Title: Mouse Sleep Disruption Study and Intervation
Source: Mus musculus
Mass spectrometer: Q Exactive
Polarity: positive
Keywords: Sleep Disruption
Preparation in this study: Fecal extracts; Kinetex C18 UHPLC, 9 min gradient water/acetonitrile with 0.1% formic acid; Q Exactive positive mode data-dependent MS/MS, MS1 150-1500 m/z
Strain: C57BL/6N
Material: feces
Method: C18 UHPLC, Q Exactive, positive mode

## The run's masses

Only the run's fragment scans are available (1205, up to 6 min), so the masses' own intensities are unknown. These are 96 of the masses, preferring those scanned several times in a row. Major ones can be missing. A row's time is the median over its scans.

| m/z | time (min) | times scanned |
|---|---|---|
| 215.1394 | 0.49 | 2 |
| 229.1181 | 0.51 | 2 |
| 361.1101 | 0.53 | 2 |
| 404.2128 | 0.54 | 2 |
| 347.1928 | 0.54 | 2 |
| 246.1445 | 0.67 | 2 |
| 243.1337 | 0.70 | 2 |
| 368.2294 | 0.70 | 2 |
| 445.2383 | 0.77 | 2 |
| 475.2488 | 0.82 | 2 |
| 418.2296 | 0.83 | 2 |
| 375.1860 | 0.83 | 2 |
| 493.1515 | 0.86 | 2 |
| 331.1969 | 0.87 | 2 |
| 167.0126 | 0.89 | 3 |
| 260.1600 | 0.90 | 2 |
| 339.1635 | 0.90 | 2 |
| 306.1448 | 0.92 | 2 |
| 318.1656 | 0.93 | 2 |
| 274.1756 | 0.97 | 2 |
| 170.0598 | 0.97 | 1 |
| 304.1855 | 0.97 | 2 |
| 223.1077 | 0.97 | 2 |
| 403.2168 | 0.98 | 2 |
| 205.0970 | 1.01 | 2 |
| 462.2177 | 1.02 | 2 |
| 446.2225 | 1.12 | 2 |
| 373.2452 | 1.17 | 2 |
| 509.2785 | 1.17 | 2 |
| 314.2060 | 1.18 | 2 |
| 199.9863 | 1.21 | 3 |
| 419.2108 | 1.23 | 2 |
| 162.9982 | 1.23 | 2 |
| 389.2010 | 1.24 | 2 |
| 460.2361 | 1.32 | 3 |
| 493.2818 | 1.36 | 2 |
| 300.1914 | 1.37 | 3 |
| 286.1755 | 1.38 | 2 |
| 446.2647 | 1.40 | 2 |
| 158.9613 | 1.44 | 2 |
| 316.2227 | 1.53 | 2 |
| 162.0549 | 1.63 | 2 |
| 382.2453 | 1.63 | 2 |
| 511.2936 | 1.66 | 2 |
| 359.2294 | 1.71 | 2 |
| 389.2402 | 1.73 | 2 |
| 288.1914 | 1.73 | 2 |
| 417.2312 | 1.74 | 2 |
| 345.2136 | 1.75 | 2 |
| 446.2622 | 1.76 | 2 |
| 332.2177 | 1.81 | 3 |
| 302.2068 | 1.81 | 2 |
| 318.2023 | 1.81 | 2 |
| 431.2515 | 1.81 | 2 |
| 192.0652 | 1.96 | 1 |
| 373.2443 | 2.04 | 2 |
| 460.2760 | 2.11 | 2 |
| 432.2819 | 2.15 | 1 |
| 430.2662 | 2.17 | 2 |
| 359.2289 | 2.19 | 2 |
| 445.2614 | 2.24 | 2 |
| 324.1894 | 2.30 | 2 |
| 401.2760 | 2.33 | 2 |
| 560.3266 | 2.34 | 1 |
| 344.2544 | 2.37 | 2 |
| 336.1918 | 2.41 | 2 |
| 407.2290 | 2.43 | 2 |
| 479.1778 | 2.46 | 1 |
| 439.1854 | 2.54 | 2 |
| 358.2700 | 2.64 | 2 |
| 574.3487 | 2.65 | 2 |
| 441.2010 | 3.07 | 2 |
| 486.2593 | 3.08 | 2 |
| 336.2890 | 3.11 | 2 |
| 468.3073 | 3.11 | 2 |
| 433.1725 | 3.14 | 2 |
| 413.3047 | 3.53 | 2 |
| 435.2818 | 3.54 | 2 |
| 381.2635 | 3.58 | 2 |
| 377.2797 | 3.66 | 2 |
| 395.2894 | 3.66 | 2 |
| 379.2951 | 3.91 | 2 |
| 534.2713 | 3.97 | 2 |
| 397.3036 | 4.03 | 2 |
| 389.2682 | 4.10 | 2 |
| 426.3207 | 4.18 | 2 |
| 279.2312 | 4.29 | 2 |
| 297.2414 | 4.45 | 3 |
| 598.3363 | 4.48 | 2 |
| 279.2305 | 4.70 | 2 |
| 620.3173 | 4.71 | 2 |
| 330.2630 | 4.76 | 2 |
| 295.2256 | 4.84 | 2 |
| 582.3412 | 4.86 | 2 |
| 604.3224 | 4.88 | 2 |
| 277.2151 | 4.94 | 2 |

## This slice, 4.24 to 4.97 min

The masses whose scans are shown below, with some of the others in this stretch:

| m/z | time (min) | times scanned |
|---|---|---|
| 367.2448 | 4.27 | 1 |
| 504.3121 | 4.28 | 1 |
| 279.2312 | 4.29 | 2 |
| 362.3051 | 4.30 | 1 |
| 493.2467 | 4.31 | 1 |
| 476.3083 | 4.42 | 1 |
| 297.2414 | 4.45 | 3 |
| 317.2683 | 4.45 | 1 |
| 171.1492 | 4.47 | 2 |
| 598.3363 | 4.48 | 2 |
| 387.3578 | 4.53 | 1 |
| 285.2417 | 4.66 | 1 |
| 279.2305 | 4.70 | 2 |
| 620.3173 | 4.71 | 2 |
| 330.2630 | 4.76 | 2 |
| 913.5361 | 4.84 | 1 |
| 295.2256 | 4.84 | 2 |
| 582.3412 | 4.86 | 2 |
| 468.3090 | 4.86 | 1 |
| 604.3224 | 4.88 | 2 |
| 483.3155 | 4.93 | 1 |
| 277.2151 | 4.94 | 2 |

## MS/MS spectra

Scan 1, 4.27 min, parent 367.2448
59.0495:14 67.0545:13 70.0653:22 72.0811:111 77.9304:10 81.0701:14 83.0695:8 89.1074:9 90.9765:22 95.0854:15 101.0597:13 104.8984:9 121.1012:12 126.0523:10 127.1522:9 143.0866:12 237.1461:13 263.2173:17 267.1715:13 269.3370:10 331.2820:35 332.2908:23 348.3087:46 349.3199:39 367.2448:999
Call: Fragments with one fitting formula: 121.1012 C9H13+, 101.0597 C5H9O2+, 95.0854 C7H11+, 89.1074 C4H13N2+, 81.0701 C6H9+, 72.0811 C4H10N+, 70.0653 C4H8N+, 67.0545 C5H7+, 59.0495 C3H7O+. No confident formula. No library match.

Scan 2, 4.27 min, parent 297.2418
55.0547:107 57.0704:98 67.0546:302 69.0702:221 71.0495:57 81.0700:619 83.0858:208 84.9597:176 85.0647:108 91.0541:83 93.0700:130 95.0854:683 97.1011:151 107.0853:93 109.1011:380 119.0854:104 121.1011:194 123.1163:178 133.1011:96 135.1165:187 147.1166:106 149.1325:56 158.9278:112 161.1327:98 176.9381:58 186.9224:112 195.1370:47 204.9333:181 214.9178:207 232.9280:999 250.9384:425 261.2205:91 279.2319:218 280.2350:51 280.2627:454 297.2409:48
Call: Composition C18H33O3+; not identified further. (p = 1.00).
Annotated peaks:
- 55.0547 C4H7+
- 57.0704 C4H9+
- 67.0546 C5H7+
- 69.0702 C5H9+
- 71.0495 C4H7O+
- 81.0700 C6H9+
- 83.0858 C6H11+
- 85.0647 C5H9O+
- 91.0541 C7H7+
- 93.0700 C7H9+
- 95.0854 C7H11+
- 97.1011 C7H13+
- 107.0853 C8H11+
- 109.1011 C8H13+
- 119.0854 C9H11+
- 121.1011 C9H13+
- 123.1163 C9H15+
- 133.1011 C10H13+
- 135.1165 C10H15+
- 147.1166 C11H15+
- 149.1325 C11H17+
- 161.1327 C12H17+
- 195.1370 C12H19O2+
- 261.2205 C18H29O+
- 279.2319 C18H31O2+
- 297.2409 C18H33O3+ (precursor)

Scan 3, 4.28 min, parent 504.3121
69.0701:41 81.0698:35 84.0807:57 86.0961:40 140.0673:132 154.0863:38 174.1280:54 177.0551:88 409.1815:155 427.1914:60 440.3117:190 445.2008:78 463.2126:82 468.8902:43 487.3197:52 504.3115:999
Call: [M+Na]+ of C27H47NO4S; best candidate, uncertain: CSCCNC(=O)CCC(C)C1CCC2C3C(O)C(O)C4CC(O)CCC4(C)C3CCC12C. (p = 0.61). Class: Steroids and steroid derivatives. Another ion of the same compound would help confirm this.
Annotated peaks:
- 69.0701 C5H9+
- 81.0698 C6H9+
- 84.0807 C5H10N+
- 86.0961 C5H12N+
- 140.0673 C5H11NNaO2+
- 154.0863 C8H12NO2+
- 174.1280 C12H16N+
- 177.0551 C10H9O3+
- 440.3117 C26H43NNaO3+
- 504.3115 C27H47NNaO4S+ (precursor)

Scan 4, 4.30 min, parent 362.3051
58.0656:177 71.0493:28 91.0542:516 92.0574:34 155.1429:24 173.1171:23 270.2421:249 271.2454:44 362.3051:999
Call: Likely C[N+](C)(CCCCCCCCCCCCCC(=O)O)Cc1ccccc1 or a close isomer (C23H40NO2, [M]+). (p = 0.76). Class: Benzene and substituted derivatives.
Annotated peaks:
- 58.0656 C3H8N+
- 71.0493 C4H7O+
- 91.0542 C7H7+
- 155.1429 C10H19O+
- 270.2421 C16H32NO2+
- 362.3051 C23H40NO2+ (precursor)

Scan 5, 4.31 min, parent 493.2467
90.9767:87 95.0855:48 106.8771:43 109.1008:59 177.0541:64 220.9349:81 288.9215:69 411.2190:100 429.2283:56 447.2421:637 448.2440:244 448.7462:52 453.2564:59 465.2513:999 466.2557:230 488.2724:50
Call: Mass differences fit CO to 465.2513, CH2O2 to 447.2421. Fragments with one fitting formula: 109.1008 C8H13+. No confident formula. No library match.

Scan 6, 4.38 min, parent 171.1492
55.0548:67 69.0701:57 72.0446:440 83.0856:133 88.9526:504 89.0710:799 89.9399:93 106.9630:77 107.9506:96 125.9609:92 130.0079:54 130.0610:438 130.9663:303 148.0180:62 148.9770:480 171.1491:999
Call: C9H19N2O+; most likely C9H18N2O as [M+H]+. No structure assigned.

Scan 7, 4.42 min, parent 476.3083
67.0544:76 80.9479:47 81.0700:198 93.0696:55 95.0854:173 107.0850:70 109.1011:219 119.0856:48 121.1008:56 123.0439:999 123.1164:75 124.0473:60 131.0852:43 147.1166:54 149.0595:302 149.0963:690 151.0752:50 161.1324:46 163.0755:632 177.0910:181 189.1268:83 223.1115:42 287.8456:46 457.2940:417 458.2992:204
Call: Fragments with one fitting formula: 149.0963 C10H13O+, 147.1166 C11H15+, 123.1164 C9H15+, 121.1008 C9H13+, 109.1011 C8H13+, 107.0850 C8H11+, 95.0854 C7H11+, 93.0696 C7H9+, 81.0700 C6H9+, 67.0544 C5H7+. Candidate ion formulas, none certain: C22H48NNaO6P+, score 0.31; C24H43N3NaO5+, score 0.13. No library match.

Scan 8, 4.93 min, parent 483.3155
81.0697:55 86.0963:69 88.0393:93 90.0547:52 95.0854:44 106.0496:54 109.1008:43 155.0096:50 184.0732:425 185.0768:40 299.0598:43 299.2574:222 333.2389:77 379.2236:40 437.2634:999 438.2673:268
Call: Fragments with one fitting formula: 106.0496 C3H8NO3+, 90.0547 C3H8NO2+, 88.0393 C3H6NO2+, 86.0963 C5H12N+, 81.0697 C6H9+. No confident formula. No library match.

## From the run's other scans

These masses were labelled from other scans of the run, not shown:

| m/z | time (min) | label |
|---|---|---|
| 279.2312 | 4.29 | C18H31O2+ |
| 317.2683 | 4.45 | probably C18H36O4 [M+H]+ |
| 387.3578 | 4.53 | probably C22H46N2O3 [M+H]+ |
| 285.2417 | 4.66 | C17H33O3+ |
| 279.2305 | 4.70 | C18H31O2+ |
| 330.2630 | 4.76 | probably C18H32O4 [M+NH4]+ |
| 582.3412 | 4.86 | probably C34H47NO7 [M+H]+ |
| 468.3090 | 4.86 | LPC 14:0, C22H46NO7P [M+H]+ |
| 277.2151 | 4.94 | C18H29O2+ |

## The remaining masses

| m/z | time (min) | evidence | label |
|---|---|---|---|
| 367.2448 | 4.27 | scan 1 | unknown |
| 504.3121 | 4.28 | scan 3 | tentatively CSCCNC(=O)CCC(C)C1CCC2C3C(O)C(O)C4CC(O)CCC4(C)C3CCC12C, C27H47NO4S [M+Na]+ |
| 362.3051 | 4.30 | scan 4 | likely C[N+](C)(CCCCCCCCCCCCCC(=O)O)Cc1ccccc1 or an isomer, C23H40NO2 [M]+ |
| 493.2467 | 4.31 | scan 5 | unknown |
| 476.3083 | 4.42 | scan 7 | unknown |
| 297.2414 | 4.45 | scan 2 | C18H33O3+ |
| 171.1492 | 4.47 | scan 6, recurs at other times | probably C9H18N2O [M+H]+ (perhaps background, or a peak's tail) |
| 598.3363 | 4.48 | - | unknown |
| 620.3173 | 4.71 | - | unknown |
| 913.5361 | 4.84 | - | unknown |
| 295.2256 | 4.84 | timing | probably [M+H-H2O]+ of the molecule that gives 330.2630 (C18H32O4) |
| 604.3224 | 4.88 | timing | probably [M+Na]+ of the molecule that gives 582.3412 (C34H47NO7) |
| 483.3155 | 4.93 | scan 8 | unknown |

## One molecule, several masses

- At 4.76 min, 2 masses probably come from one molecule, C18H32O4: 330.2630 [M+NH4]+ and 295.2256 [M+H-H2O]+.
- At 4.86 min, 2 masses probably come from one molecule, C34H47NO7: 582.3412 [M+H]+ and 604.3224 [M+Na]+.